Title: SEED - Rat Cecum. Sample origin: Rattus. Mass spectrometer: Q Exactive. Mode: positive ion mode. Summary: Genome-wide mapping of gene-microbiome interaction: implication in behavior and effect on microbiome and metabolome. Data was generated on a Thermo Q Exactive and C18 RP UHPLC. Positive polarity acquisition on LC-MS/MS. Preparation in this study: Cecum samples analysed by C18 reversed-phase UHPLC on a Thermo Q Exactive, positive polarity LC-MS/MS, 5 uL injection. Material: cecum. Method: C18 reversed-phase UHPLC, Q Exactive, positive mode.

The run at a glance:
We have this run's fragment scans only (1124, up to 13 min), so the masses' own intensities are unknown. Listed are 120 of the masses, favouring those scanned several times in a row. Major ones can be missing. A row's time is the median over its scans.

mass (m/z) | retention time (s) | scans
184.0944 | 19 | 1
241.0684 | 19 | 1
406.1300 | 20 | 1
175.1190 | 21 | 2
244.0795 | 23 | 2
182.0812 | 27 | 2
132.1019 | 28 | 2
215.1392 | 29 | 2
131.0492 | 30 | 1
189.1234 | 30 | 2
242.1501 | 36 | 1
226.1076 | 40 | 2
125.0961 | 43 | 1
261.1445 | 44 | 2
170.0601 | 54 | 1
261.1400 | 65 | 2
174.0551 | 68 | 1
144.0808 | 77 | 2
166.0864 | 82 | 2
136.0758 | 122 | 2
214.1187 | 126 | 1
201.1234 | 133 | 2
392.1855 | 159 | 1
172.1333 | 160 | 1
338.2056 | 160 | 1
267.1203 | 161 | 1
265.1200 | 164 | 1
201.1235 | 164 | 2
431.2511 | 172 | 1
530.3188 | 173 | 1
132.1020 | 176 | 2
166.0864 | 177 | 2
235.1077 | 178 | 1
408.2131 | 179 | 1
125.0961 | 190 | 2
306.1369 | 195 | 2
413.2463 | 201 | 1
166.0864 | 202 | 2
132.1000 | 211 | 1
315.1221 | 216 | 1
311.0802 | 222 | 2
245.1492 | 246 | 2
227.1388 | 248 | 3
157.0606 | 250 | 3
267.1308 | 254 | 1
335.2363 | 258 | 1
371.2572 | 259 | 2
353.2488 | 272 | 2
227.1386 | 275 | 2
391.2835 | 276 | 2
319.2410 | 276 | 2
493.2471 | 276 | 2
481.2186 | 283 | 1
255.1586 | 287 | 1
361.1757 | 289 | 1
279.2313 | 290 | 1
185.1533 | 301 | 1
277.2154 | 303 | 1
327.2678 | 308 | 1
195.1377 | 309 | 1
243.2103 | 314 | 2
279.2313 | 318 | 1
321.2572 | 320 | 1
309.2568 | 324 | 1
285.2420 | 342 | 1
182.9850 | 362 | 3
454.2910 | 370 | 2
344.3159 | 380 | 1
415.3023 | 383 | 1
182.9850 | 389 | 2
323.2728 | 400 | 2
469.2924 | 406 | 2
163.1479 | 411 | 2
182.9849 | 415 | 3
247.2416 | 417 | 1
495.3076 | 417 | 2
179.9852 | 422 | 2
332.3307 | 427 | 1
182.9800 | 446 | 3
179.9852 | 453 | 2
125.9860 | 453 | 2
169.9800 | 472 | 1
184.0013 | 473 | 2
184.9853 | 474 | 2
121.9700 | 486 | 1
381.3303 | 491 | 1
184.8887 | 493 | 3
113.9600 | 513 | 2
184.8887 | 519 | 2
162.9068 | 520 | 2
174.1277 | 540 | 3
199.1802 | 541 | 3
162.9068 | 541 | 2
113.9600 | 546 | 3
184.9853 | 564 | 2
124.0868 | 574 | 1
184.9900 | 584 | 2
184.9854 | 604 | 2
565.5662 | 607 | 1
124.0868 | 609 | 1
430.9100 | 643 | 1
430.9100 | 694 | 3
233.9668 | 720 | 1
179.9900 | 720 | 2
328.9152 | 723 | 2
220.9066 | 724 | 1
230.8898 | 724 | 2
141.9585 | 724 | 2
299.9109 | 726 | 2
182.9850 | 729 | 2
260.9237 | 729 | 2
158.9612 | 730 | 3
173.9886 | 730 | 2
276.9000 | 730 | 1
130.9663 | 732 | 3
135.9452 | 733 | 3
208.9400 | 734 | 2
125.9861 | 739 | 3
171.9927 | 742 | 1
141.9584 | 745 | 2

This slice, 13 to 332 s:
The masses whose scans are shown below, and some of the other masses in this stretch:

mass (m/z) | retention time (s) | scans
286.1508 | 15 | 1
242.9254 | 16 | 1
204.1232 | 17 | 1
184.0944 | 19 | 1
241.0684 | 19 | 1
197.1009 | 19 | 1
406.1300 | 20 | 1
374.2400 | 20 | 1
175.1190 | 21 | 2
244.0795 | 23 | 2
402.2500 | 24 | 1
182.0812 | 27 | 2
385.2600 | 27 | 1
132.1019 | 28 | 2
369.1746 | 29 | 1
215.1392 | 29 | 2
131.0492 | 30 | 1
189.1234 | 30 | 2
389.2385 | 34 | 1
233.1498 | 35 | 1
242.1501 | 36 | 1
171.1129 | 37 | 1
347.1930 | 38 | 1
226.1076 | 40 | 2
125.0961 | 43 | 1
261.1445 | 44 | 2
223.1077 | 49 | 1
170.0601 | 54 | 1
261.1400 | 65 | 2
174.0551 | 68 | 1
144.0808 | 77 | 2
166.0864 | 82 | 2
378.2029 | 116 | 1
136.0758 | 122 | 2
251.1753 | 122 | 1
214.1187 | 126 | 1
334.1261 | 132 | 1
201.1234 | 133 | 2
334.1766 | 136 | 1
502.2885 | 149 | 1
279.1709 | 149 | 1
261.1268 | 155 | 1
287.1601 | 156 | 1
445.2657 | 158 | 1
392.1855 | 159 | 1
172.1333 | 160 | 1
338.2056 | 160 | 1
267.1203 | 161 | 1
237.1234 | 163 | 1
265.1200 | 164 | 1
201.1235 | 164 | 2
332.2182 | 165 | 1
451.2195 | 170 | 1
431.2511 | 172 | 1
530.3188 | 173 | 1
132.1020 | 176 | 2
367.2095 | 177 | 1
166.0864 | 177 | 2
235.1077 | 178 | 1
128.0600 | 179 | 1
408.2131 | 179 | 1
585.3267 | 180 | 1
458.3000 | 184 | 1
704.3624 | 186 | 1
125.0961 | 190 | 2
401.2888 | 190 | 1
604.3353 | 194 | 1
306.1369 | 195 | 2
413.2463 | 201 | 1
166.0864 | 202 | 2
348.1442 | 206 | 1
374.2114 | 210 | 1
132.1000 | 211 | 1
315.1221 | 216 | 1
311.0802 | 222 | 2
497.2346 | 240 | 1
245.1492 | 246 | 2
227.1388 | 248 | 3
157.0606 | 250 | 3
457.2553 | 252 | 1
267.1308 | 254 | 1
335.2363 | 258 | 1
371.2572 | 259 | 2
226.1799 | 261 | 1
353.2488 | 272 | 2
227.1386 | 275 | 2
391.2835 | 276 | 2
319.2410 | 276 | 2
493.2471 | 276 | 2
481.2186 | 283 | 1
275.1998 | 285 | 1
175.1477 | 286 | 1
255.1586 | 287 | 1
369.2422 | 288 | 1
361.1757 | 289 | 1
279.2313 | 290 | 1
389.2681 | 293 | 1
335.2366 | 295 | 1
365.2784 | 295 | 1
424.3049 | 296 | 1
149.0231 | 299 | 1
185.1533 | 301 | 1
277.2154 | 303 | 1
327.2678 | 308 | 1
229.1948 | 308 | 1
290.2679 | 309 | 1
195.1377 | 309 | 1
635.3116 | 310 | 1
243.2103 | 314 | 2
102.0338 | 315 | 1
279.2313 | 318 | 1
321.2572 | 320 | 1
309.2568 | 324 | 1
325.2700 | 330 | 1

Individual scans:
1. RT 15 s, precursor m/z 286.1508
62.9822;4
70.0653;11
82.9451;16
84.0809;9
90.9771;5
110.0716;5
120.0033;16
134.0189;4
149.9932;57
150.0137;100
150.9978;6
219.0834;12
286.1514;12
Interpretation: Ion formula probably C11H20N5O4+. This spectrum alone may not be enough to confirm it. Some main peaks are unassigned, so the spectrum may be mixed.

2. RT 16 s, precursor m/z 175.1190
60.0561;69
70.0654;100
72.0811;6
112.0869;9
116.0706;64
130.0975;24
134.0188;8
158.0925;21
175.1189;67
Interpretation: [M+H]+, C6H14N4O2, C(N)(CCCNC(=N)N)C(=O)O, Arginine [level 2]. Belongs to Organic acids and derivatives > Carboxylic acids and derivatives.
Annotated peaks:
70.0654: C4H8N+
72.0811: C4H10N+
112.0869: C5H10N3+
116.0706: C5H10NO2+ from *CCCC(N)C(=O)O
130.0975: C5H12N3O+
158.0925: C6H12N3O2+
175.1189: C6H15N4O2+ (precursor)

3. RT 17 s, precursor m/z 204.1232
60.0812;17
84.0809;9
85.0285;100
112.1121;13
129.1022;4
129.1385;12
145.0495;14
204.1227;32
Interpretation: Tentatively Acetylcarnitine, CC(=O)OC(CC(=O)O)C[N+](C)(C)C or a related isomer (C9H18NO4, [M]+).
Annotated peaks:
60.0812: C3H10N+
84.0809: C5H10N+
85.0285: C4H5O2+
112.1121: C7H14N+
145.0495: C6H9O4+
204.1227: C9H18NO4+ (precursor)

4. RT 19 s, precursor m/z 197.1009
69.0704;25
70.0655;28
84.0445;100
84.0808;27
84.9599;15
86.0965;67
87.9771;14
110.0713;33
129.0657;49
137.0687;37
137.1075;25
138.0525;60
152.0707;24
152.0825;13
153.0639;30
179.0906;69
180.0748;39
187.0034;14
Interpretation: Appears at about the same time as scan 2, and together they fit one molecule, C6H14N4O2, as [M+H]+ there and [M+Na]+ here. [M+Na]+ of C6H14N4O2, probably Arginine, NC(N)=NCCCC(N)C(=O)O. Likely class: Carboxylic acids and derivatives.
Chance of each structure for C6H14N4O2 [M+Na]+:
Arginine, NC(N)=NCCCC(N)C(=O)O, p=0.88
none of these, p=0.12
Annotated peaks:
70.0655: C4H8N+
84.0445: C4H6NO+
84.0808: C5H10N+
86.0965: C5H12N+
110.0713: C5H8N3+
129.0657: C5H9N2O2+
137.0687: C5H10N2NaO+
138.0525: C5H9NNaO2+
153.0639: C5H10N2NaO2+
179.0906: C6H12N4NaO+
180.0748: C6H11N3NaO2+

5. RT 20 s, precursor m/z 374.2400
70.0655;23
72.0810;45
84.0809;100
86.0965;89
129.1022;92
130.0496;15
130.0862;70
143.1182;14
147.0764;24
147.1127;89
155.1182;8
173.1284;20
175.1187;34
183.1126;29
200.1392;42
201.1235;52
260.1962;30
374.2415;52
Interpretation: Tentatively asparagylleucyllysine, CC(C)CC(NC(=O)C(N)CC(N)=O)C(=O)NC(CCCCN)C(=O)O or a related isomer (C16H31N5O5, [M+H]+). Likely class: Polypeptides.
Chance of each structure for C16H31N5O5 [M+H]+:
asparagylleucyllysine, CC(C)CC(NC(=O)C(N)CC(N)=O)C(=O)NC(CCCCN)C(=O)O, p=0.21
asparagylisoleucyllysine, CCC(C)C(NC(=O)C(N)CC(N)=O)C(=O)NC(CCCCN)C(=O)O, p=0.07
none of these, p=0.72
Annotated peaks:
70.0655: C4H8N+
72.0810: C4H10N+
84.0809: C5H10N+
86.0965: C5H12N+
129.1022: C6H13N2O+
130.0496: C5H8NO3+
130.0862: C6H12NO2+
143.1182: C7H15N2O+
147.0764: C5H11N2O3+
147.1127: C6H15N2O2+
155.1182: C8H15N2O+
173.1284: C8H17N2O2+
175.1187: C6H15N4O2+
183.1126: C9H15N2O2+
200.1392: C9H18N3O2+
201.1235: C9H17N2O3+
260.1962: C12H26N3O3+
374.2415: C16H32N5O5+ (precursor)

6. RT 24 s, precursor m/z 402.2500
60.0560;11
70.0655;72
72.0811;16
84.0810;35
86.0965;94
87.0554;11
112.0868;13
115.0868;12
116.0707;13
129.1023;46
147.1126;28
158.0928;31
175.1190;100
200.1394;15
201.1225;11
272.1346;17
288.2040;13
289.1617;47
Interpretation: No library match. Tentative formulas, best first: C21H32N5O3+ 0.14. Small ions: 147.1126 C6H15N2O2+, 116.0707 C5H10NO2+, 115.0868 C5H11N2O+, 112.0868 C5H10N3+, 87.0554 C3H7N2O+, 86.0965 C5H12N+, 84.0810 C5H10N+, 72.0811 C4H10N+, 70.0655 C4H8N+. Commonly read as 86.0965 (leucine or isoleucine immonium), 84.0810 (lysine or pipecolate immonium), 70.0655 (proline immonium), though other structures fit.

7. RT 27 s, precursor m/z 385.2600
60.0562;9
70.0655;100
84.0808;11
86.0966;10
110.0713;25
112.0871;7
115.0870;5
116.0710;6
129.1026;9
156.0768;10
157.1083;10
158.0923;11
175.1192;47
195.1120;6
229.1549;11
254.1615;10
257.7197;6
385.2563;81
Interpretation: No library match. Tentative formulas, best first: C22H33N4O2+ 0.20. Small ions: 129.1026 C6H13N2O+, 116.0710 C5H10NO2+, 115.0870 C5H11N2O+, 86.0966 C5H12N+, 84.0808 C5H10N+, 70.0655 C4H8N+. Commonly read as 70.0655 (proline immonium), though other structures fit.

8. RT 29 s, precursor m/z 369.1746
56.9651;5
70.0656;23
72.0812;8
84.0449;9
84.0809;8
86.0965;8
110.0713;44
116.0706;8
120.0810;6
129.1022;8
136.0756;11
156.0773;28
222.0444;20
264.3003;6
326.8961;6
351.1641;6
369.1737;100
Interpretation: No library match. No formula scored well. Losses from the precursor: H2O to 351.1641. Small ions: 120.0810 C8H10N+, 116.0706 C5H10NO2+, 86.0965 C5H12N+, 84.0809 C5H10N+, 84.0449 C4H6NO+, 72.0812 C4H10N+, 70.0656 C4H8N+. Commonly read as 86.0965 (leucine or isoleucine immonium), 84.0809 (lysine or pipecolate immonium), 84.0449 (glutamate or glutamine fragment), though other structures fit.

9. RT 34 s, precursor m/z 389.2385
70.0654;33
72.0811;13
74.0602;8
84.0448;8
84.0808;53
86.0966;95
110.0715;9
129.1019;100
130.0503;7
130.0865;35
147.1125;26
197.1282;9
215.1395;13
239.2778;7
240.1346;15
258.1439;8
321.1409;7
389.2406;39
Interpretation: Tentatively glutamylleucyllysine, CC(C)CC(NC(=O)C(N)CCC(=O)O)C(=O)NC(CCCCN)C(=O)O or a related isomer (C17H32N4O6, [M+H]+). Likely class: Polypeptides.
Chance of each structure for C17H32N4O6 [M+H]+:
glutamylleucyllysine, CC(C)CC(NC(=O)C(N)CCC(=O)O)C(=O)NC(CCCCN)C(=O)O, p=0.21
leucylglutamyllysine, CC(C)CC(N)C(=O)NC(CCC(=O)O)C(=O)NC(CCCCN)C(=O)O, p=0.09
glutamylisoleucyllysine, CCC(C)C(NC(=O)C(N)CCC(=O)O)C(=O)NC(CCCCN)C(=O)O, p=0.06
IEK, CCC(C)C(N)C(=O)NC(CCC(=O)O)C(=O)NC(CCCCN)C(=O)O, p=0.04
none of these, p=0.60
Annotated peaks:
70.0654: C4H8N+
72.0811: C4H10N+
74.0602: C3H8NO+
84.0448: C4H6NO+
84.0808: C5H10N+
86.0966: C5H12N+
110.0715: C5H8N3+
129.1019: C6H13N2O+
130.0503: C5H8NO3+
130.0865: C6H12NO2+
147.1125: C6H15N2O2+
197.1282: C10H17N2O2+
215.1395: C10H19N2O3+
240.1346: C11H18N3O3+
258.1439: C11H20N3O4+
389.2406: C17H33N4O6+ (precursor)

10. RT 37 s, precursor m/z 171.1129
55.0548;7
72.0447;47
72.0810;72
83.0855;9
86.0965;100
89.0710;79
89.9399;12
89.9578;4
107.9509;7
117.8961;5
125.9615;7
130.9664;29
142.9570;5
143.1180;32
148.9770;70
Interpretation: Ion C8H15N2O2+, likely [M+H]+ of C8H14N2O2; structure open.
Chance of each structure for C8H14N2O2 [M+H]+:
2-methyl-5-propan-2-yl-2,5-dihydropyrazine-3,6-diol, CC1N=C(O)C(C(C)C)N=C1O, p=0.06
3-(2-methylpropyl)piperazine-2,5-dione, CC(C)CC1NC(=O)CNC1=O, p=0.04
none of these, p=0.90
Annotated peaks:
55.0548: C4H7+
72.0447: C3H6NO+
72.0810: C4H10N+
83.0855: C6H11+
86.0965: C5H12N+
89.0710: C3H9N2O+
143.1180: C7H15N2O+

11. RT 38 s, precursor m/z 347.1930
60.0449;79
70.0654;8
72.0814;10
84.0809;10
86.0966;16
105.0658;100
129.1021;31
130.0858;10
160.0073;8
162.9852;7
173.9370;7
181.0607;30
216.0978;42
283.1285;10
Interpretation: Ion C14H27N4O6+, likely [M+H]+ of C14H26N4O6; structure open. A better scan would help confirm this.
Chance of each structure for C14H26N4O6 [M+H]+:
Ser-Gln-Ile, CCC(C)C(NC(=O)C(CCC(N)=O)NC(=O)C(N)CO)C(=O)O, p=0.10
Ser-Gln-Leu, CC(C)CC(NC(=O)C(CCC(N)=O)NC(=O)C(N)CO)C(=O)O, p=0.07
none of these, p=0.83
Annotated peaks:
60.0449: C2H6NO+
70.0654: C4H8N+
72.0814: C4H10N+
84.0809: C5H10N+
86.0966: C5H12N+
105.0658: C3H9N2O2+
129.1021: C6H13N2O+
130.0858: C6H12NO2+
181.0607: C8H9N2O3+
216.0978: C8H14N3O4+
283.1285: C13H19N2O5+

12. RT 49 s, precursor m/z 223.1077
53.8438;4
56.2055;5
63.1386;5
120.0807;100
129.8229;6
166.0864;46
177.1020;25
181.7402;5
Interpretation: Glycyl-phenylalanine, NCC(=O)NC(Cc1ccccc1)C(=O)O or a close isomer (C11H14N2O3, [M+H]+). Likely class: Carboxylic acids and derivatives.
Annotated peaks:
120.0807: C8H10N+
166.0864: C9H12NO2+
177.1020: C10H13N2O+

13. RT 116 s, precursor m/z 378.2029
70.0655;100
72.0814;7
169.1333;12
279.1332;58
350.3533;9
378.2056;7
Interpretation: Tentatively Val-Pro-Tyr, CC(C)C(N)C(=O)N1CCCC1C(=O)NC(Cc1ccc(O)cc1)C(=O)O or a related isomer (C19H27N3O5, [M+H]+). Likely class: Carboxylic acids and derivatives.
Annotated peaks:
70.0655: C4H8N+
72.0814: C4H10N+
169.1333: C9H17N2O+
279.1332: C14H19N2O4+
378.2056: C19H28N3O5+ (precursor)

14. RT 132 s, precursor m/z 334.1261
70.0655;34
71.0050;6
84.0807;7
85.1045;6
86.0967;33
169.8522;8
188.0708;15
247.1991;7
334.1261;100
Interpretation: Ion formula probably C15H21NNaO6+.
Annotated peaks:
70.0655: C4H8N+
84.0807: C5H10N+
86.0967: C5H12N+
188.0708: C11H10NO2+
334.1261: C15H21NNaO6+ (precursor)

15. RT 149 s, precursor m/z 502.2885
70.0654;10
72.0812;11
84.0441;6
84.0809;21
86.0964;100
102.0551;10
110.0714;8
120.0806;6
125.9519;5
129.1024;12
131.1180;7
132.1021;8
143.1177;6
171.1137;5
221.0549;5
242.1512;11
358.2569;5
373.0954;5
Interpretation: Ion formula probably C22H40N5O8+.
Annotated peaks:
70.0654: C4H8N+
72.0812: C4H10N+
84.0441: C4H6NO+
84.0809: C5H10N+
86.0964: C5H12N+
102.0551: C4H8NO2+
110.0714: C5H8N3+
120.0806: C8H10N+
129.1024: C6H13N2O+
131.1180: C6H15N2O+
132.1021: C6H14NO2+
143.1177: C7H15N2O+
171.1137: C8H15N2O2+
221.0549: C10H9N2O4+

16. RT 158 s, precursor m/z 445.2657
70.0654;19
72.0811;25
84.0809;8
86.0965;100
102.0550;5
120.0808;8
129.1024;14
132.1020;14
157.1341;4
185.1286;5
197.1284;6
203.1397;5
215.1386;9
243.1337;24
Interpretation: Ion C20H37N4O7+, likely [M+H]+ of C20H36N4O7; structure open.
Annotated peaks:
70.0654: C4H8N+
72.0811: C4H10N+
84.0809: C5H10N+
86.0965: C5H12N+
102.0550: C4H8NO2+
120.0808: C8H10N+
129.1024: C6H13N2O+
132.1020: C6H14NO2+
157.1341: C8H17N2O+
185.1286: C9H17N2O2+
197.1284: C10H17N2O2+
203.1397: C9H19N2O3+
215.1386: C10H19N2O3+
243.1337: C11H19N2O4+

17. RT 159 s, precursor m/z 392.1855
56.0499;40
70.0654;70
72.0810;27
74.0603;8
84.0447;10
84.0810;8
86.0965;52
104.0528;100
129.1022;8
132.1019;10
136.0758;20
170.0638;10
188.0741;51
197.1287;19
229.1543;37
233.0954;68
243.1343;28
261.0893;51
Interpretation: Tentatively Met-Glu-Leu, CSCCC(N)C(=O)NC(CCC(=O)O)C(=O)NC(CC(C)C)C(=O)O or a related isomer (C16H29N3O6S, [M+H]+).
Chance of each structure for C16H29N3O6S [M+H]+:
Met-Glu-Leu, CSCCC(N)C(=O)NC(CCC(=O)O)C(=O)NC(CC(C)C)C(=O)O, p=0.08
Met-Glu-Ile, CCC(C)C(NC(=O)C(CCC(=O)O)NC(=O)C(N)CCSC)C(=O)O, p=0.06
none of these, p=0.86
Annotated peaks:
56.0499: C3H6N+
70.0654: C4H8N+
72.0810: C4H10N+
74.0603: C3H8NO+
84.0447: C4H6NO+
84.0810: C5H10N+
86.0965: C5H12N+
104.0528: C4H10NS+
129.1022: C6H13N2O+
132.1019: C6H14NO2+
136.0758: C8H10NO+
170.0638: C8H12NOS+
188.0741: C8H14NO2S+
197.1287: C10H17N2O2+
229.1543: C11H21N2O3+
233.0954: C9H17N2O3S+
243.1343: C11H19N2O4+
261.0893: C10H17N2O4S+

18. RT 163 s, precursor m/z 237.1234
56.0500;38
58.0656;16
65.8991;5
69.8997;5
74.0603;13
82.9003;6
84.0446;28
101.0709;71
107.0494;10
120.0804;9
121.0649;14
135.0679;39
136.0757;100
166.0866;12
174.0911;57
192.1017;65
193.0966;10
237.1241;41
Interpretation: Ion formula probably C12H17N2O3+. This spectrum alone may not be enough to confirm it.
Annotated peaks:
56.0500: C3H6N+
58.0656: C3H8N+
74.0603: C3H8NO+
84.0446: C4H6NO+
101.0709: C4H9N2O+
107.0494: C7H7O+
120.0804: C8H10N+
121.0649: C8H9O+
135.0679: C8H9NO+•
136.0757: C8H10NO+
166.0866: C9H12NO2+
174.0911: C11H12NO+
192.1017: C11H14NO2+
193.0966: C10H13N2O2+
237.1241: C12H17N2O3+ (precursor)

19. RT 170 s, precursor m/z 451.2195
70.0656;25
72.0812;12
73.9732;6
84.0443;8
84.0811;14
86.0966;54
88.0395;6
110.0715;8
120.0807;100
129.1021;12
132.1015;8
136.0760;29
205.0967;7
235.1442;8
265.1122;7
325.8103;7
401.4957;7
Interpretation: Ion C21H31N4O7+, likely [M+H]+ of C21H30N4O7; structure open. Likely class: Polypeptides. A better scan would help confirm this.
Chance of each structure for C21H30N4O7 [M+H]+:
CCC(C)C(NC(=O)C(CC(=O)O)NC(=O)CNC(=O)C(N)Cc1ccccc1)C(=O)O (in silico), p=0.10
CC(C)CC(NC(=O)C(CC(=O)O)NC(=O)CNC(=O)C(N)Cc1ccccc1)C(=O)O (in silico), p=0.03
none of these, p=0.87
Annotated peaks:
70.0656: C4H8N+
72.0812: C4H10N+
84.0443: C4H6NO+
84.0811: C5H10N+
86.0966: C5H12N+
88.0395: C3H6NO2+
110.0715: C5H8N3+
120.0807: C8H10N+
129.1021: C6H13N2O+
132.1015: C6H14NO2+
136.0760: C8H10NO+
205.0967: C11H13N2O2+
235.1442: C13H19N2O2+

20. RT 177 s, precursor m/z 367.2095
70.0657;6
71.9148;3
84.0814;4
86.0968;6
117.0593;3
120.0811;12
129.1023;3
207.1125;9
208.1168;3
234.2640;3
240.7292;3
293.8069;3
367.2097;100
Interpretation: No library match. No formula scored well. Small ions: 129.1023 C6H13N2O+, 120.0811 C8H10N+, 86.0968 C5H12N+, 84.0814 C5H10N+, 70.0657 C4H8N+. Commonly read as 120.0811 (phenylalanine immonium), 86.0968 (leucine or isoleucine immonium), 84.0814 (lysine or pipecolate immonium), though other structures fit.

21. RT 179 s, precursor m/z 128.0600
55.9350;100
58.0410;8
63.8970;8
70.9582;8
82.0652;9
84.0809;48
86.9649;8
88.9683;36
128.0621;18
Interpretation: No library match. No formula scored well. Small ions: 82.0652 C5H8N+.

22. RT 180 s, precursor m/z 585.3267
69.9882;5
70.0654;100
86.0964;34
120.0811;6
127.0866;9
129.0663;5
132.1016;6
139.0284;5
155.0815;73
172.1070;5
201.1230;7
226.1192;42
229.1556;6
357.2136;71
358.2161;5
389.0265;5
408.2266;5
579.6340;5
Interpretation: Ion C26H45N6O9+, likely [M+H]+ of C26H44N6O9; structure open. Likely class: Polypeptides.
Annotated peaks:
70.0654: C4H8N+
86.0964: C5H12N+
120.0811: C8H10N+
127.0866: C6H11N2O+
129.0663: C5H9N2O2+
132.1016: C6H14NO2+
155.0815: C7H11N2O2+
201.1230: C9H17N2O3+
226.1192: C10H16N3O3+
229.1556: C11H21N2O3+
408.2266: C24H30N3O3+

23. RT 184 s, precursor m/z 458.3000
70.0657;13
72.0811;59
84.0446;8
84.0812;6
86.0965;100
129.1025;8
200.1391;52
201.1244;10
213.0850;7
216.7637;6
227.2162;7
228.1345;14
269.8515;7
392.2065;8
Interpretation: Ion C21H40N5O6+, likely [M+H]+ of C21H39N5O6; structure open. A better scan would help confirm this.
Annotated peaks:
70.0657: C4H8N+
72.0811: C4H10N+
84.0446: C4H6NO+
84.0812: C5H10N+
86.0965: C5H12N+
129.1025: C6H13N2O+
200.1391: C9H18N3O2+
201.1244: C9H17N2O3+
228.1345: C10H18N3O3+

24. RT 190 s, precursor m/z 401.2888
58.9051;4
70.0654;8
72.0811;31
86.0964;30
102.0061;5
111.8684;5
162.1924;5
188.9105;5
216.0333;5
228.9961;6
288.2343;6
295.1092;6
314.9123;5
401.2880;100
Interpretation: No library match. No formula scored well. Small ions: 86.0964 C5H12N+, 72.0811 C4H10N+, 70.0654 C4H8N+. Commonly read as 86.0964 (leucine or isoleucine immonium), 70.0654 (proline immonium), though other structures fit.

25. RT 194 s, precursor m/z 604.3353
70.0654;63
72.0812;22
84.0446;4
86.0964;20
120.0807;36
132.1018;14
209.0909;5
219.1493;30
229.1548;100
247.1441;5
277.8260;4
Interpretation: Ion C30H46N5O8+, likely [M+H]+ of C30H45N5O8; structure open. Likely class: Polypeptides.
Annotated peaks:
70.0654: C4H8N+
72.0812: C4H10N+
84.0446: C4H6NO+
86.0964: C5H12N+
120.0807: C8H10N+
132.1018: C6H14NO2+
219.1493: C13H19N2O+
229.1548: C11H21N2O3+
247.1441: C14H19N2O2+

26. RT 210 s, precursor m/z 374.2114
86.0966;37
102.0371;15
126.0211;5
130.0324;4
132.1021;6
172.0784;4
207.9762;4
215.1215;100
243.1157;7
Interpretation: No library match. No formula scored well. Small ions: 132.1021 C6H14NO2+, 86.0966 C5H12N+. Commonly read as 86.0966 (leucine or isoleucine immonium), though other structures fit.

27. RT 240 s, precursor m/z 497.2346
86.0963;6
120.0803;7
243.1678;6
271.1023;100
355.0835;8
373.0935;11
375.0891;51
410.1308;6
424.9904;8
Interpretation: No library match. No formula scored well. Small ions: 120.0803 C8H10N+, 86.0963 C5H12N+.

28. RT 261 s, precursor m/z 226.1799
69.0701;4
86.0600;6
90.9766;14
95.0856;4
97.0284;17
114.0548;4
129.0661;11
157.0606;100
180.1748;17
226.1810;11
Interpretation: Ion formula probably C13H24NO2+. Some main peaks are unassigned, so the spectrum may be mixed.

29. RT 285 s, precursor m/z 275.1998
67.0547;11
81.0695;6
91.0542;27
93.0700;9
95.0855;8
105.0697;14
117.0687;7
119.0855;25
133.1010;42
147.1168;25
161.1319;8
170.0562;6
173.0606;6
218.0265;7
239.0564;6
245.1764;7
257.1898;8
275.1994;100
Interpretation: Ion formula C18H27O2+; adduct and structure open. Likely class: Fatty Acyls.
Annotated peaks:
67.0547: C5H7+
81.0695: C6H9+
91.0542: C7H7+
93.0700: C7H9+
95.0855: C7H11+
105.0697: C8H9+
119.0855: C9H11+
133.1010: C10H13+
147.1168: C11H15+
161.1319: C12H17+
257.1898: C18H25O+
275.1994: C18H27O2+ (precursor)

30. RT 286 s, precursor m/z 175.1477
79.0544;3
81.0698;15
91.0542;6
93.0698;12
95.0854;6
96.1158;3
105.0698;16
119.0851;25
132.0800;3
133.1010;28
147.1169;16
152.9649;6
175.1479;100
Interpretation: Ion formula C13H19+; adduct and structure open.
Chance of each structure for C13H20O [M+H-H2O]+:
2,5,5-trimethyl-1,3,6,7-tetrahydronaphthalen-2-ol, CC1(O)CC=C2C(=CCCC2(C)C)C1, p=0.12
CC1=CC2=CC(O)CC(C)(C)C2CC1 (in silico), p=0.03
none of these, p=0.85
Annotated peaks:
79.0544: C6H7+
81.0698: C6H9+
91.0542: C7H7+
93.0698: C7H9+
95.0854: C7H11+
105.0698: C8H9+
119.0851: C9H11+
133.1010: C10H13+
147.1169: C11H15+
175.1479: C13H19+ (precursor)

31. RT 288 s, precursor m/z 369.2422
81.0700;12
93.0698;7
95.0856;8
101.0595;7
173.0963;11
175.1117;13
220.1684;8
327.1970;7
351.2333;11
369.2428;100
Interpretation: Ion formula C24H33O3+; adduct and structure open.
Annotated peaks:
81.0700: C6H9+
93.0698: C7H9+
95.0856: C7H11+
101.0595: C5H9O2+
173.0963: C12H13O+
175.1117: C12H15O+
327.1970: C21H27O3+
351.2333: C24H31O2+
369.2428: C24H33O3+ (precursor)

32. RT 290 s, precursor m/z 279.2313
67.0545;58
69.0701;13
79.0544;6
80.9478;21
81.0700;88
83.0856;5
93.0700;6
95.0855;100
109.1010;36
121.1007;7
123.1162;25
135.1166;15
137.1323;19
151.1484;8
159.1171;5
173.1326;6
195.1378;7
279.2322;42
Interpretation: Ion formula C18H31O2+; adduct and structure open. Likely class: Fatty Acyls.
Annotated peaks:
67.0545: C5H7+
69.0701: C5H9+
79.0544: C6H7+
81.0700: C6H9+
83.0856: C6H11+
93.0700: C7H9+
95.0855: C7H11+
109.1010: C8H13+
121.1007: C9H13+
123.1162: C9H15+
135.1166: C10H15+
137.1323: C10H17+
151.1484: C11H19+
195.1378: C12H19O2+
279.2322: C18H31O2+ (precursor)

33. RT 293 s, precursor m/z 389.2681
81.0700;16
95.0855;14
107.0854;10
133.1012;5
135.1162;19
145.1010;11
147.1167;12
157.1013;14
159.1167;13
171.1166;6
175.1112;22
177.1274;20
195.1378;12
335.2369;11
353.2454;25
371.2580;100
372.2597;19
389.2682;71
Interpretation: Ion formula C24H37O4+; adduct and structure open. Likely class: Steroids and steroid derivatives.
Annotated peaks:
81.0700: C6H9+
95.0855: C7H11+
107.0854: C8H11+
133.1012: C10H13+
135.1162: C10H15+
145.1010: C11H13+
147.1167: C11H15+
157.1013: C12H13+
159.1167: C12H15+
171.1166: C13H15+
175.1112: C12H15O+
177.1274: C12H17O+
195.1378: C12H19O2+
335.2369: C24H31O+
371.2580: C24H35O3+
389.2682: C24H37O4+ (precursor)

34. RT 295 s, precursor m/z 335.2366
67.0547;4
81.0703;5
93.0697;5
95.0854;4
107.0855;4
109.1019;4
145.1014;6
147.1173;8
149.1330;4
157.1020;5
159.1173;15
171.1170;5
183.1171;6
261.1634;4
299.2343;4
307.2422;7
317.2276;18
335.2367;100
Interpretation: Ion formula probably C24H31O+. May be an in-source fragment.
Annotated peaks:
67.0547: C5H7+
81.0703: C6H9+
93.0697: C7H9+
95.0854: C7H11+
107.0855: C8H11+
109.1019: C8H13+
145.1014: C11H13+
147.1173: C11H15+
149.1330: C11H17+
157.1020: C12H13+
159.1173: C12H15+
171.1170: C13H15+
183.1171: C14H15+
261.1634: C20H21+
307.2422: C23H31+
317.2276: C24H29+
335.2367: C24H31O+ (precursor)

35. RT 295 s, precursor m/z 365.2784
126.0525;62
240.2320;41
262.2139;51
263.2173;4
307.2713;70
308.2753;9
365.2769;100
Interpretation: Lauramidopropyl betaine, CCCCCCCCCCCC(=O)NCCC[N+](C)(C)CC(=O)[O-] or a close isomer (C19H38N2O3, [M+Na]+). Likely class: Carboxylic acids and derivatives.
Annotated peaks:
126.0525: C4H9NNaO2+
240.2320: C15H30NO+
262.2139: C15H29NNaO+
307.2713: C17H36N2NaO+
365.2769: C19H38N2NaO3+ (precursor)

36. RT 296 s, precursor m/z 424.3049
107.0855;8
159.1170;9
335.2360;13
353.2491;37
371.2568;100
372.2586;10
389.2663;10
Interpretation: [M+NH4]+ of C24H38O5; best candidate, uncertain: 3-Dehydrocholic acid, CC(CCC(=O)O)C1CCC2C3C(O)CC4CC(=O)CCC4(C)C3CC(O)C12C. Likely class: Steroids and steroid derivatives.
Chance of each structure for C24H38O5 [M+NH4]+:
3-Dehydrocholic acid, CC(CCC(=O)O)C1CCC2C3C(O)CC4CC(=O)CCC4(C)C3CC(O)C12C, p=0.67
none of these, p=0.33
Annotated peaks:
107.0855: C8H11+
159.1170: C12H15+
335.2360: C24H31O+
353.2491: C24H33O2+
371.2568: C24H35O3+
389.2663: C24H37O4+

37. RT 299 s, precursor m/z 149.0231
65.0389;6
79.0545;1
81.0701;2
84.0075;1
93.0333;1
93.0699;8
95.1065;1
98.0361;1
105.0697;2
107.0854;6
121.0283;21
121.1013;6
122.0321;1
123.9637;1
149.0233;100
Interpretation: Ion formula C8H5O3+; adduct and structure open.
Annotated peaks:
65.0389: C5H5+
93.0333: C6H5O+
121.0283: C7H5O2+
149.0233: C8H5O3+ (precursor)

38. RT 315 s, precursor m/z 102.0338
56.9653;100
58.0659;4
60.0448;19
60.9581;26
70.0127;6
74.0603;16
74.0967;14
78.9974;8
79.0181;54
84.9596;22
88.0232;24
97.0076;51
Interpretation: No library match. No formula scored well.

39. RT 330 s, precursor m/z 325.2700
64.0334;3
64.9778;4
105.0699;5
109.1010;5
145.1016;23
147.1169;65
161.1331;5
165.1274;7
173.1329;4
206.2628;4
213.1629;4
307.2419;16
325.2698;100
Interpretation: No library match. No formula scored well. Small ions: 109.1010 C8H13+, 105.0699 C8H9+.

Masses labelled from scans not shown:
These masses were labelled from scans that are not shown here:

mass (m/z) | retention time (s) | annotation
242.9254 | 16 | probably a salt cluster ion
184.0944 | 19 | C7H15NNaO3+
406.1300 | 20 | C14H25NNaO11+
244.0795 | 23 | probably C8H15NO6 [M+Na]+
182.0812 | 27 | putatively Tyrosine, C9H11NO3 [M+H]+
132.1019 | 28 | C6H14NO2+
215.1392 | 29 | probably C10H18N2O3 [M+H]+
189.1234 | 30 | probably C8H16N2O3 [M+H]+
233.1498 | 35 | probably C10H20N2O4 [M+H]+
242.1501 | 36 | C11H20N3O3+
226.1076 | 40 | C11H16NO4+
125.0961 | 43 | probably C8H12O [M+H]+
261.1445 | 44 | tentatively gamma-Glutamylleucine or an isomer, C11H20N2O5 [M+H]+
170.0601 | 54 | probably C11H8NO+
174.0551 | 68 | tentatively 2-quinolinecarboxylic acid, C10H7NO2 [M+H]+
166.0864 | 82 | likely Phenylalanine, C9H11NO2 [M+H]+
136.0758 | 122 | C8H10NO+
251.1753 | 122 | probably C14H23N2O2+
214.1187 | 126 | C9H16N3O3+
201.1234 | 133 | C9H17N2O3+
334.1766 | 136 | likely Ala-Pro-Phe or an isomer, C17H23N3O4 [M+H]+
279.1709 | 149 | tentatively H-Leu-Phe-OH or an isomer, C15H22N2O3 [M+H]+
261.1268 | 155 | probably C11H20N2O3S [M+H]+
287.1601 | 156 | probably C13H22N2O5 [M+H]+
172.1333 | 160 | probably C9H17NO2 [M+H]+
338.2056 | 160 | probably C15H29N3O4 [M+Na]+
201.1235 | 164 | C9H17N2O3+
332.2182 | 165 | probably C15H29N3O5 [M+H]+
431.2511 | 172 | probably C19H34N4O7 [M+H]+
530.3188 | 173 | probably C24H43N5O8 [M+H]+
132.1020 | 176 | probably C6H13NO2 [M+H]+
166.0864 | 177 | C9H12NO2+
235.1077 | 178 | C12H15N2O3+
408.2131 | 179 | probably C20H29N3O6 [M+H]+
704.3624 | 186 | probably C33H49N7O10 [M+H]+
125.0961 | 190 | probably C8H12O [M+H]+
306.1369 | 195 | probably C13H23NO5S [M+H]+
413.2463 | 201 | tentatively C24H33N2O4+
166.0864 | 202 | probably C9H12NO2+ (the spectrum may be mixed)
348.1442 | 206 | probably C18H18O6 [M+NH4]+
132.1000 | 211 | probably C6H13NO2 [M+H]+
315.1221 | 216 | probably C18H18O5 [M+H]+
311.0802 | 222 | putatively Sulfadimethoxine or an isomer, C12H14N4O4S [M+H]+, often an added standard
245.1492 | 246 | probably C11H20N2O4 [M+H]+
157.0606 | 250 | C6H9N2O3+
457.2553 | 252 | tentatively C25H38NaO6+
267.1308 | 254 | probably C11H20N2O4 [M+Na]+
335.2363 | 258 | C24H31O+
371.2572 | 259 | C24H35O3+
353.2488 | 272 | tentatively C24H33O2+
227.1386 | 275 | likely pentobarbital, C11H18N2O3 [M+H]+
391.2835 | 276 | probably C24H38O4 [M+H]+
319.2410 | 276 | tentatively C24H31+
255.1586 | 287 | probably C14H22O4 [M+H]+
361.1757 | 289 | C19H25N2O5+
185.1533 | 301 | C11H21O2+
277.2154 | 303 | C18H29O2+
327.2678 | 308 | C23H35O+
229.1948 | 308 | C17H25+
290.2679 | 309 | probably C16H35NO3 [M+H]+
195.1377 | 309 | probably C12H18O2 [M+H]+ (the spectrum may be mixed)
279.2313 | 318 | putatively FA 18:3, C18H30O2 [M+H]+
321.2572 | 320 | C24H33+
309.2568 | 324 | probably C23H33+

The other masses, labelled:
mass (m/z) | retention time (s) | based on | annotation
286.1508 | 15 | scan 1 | tentatively C11H20N5O4+ (the spectrum may be mixed)
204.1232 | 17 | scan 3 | tentatively Acetylcarnitine or an isomer, C9H18NO4 [M]+
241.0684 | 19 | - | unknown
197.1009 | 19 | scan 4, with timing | probably [M+Na]+ of the molecule that gives 175.1190 (putatively Arginine)
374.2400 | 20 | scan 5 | tentatively asparagylleucyllysine or an isomer, C16H31N5O5 [M+H]+
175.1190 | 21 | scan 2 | putatively Arginine, C6H14N4O2 [M+H]+
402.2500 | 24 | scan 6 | unknown
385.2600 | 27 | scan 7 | unknown
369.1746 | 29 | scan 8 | unknown
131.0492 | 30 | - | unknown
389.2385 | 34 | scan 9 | tentatively glutamylleucyllysine or an isomer, C17H32N4O6 [M+H]+
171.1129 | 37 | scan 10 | probably C8H14N2O2 [M+H]+
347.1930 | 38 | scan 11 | probably C14H26N4O6 [M+H]+
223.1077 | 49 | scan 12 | Glycyl-phenylalanine or an isomer, C11H14N2O3 [M+H]+
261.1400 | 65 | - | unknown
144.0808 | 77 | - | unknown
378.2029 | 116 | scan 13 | tentatively Val-Pro-Tyr or an isomer, C19H27N3O5 [M+H]+
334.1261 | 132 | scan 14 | tentatively C15H21NNaO6+
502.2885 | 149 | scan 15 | tentatively C22H40N5O8+
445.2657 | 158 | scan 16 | probably C20H36N4O7 [M+H]+
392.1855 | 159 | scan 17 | tentatively Met-Glu-Leu or an isomer, C16H29N3O6S [M+H]+
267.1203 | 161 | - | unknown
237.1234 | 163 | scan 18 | tentatively C12H17N2O3+
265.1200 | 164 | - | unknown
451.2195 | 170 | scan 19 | probably C21H30N4O7 [M+H]+
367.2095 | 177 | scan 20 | unknown
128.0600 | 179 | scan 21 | unknown
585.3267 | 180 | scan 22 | probably C26H44N6O9 [M+H]+
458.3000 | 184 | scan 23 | probably C21H39N5O6 [M+H]+
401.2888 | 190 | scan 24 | unknown
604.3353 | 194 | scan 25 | probably C30H45N5O8 [M+H]+
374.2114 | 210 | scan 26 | unknown
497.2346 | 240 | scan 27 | unknown
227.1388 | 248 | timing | probably [M+H-H2O]+ of the molecule that gives 245.1492 (C11H20N2O4)
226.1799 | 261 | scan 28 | tentatively C13H24NO2+ (the spectrum may be mixed)
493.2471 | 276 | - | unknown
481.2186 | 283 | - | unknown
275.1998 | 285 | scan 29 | C18H27O2+
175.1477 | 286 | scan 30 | C13H19+
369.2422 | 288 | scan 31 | C24H33O3+
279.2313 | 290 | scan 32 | C18H31O2+
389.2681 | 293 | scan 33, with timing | probably [M+H-H2O]+ of the molecule that gives 424.3049 (tentatively 3-Dehydrocholic acid)
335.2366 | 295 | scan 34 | tentatively C24H31O+
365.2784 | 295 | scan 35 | Lauramidopropyl betaine or an isomer, C19H38N2O3 [M+Na]+, usually a lab contaminant
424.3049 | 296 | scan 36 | tentatively 3-Dehydrocholic acid, C24H38O5 [M+NH4]+
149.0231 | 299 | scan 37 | C8H5O3+
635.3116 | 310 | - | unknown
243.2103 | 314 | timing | probably [M+H-2H2O]+ of the molecule that gives 279.2313 (putatively FA 18:3)
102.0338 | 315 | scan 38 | unknown
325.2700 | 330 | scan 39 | unknown

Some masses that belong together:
- At 21 s, 2 masses probably come from one molecule, putatively Arginine (C6H14N4O2): 175.1190 [M+H]+ and 197.1009 [M+Na]+.
- At 246 s, 2 masses probably come from one molecule, C11H20N2O4: 245.1492 [M+H]+ and 227.1388 [M+H-H2O]+.
- At 296 s, 2 masses probably come from one molecule, tentatively 3-Dehydrocholic acid (C24H38O5): 424.3049 [M+NH4]+ and 389.2681 [M+H-H2O]+.
- At 318 s, 2 masses probably come from one molecule, putatively FA 18:3 (C18H30O2): 279.2313 [M+H]+ and 243.2103 [M+H-2H2O]+.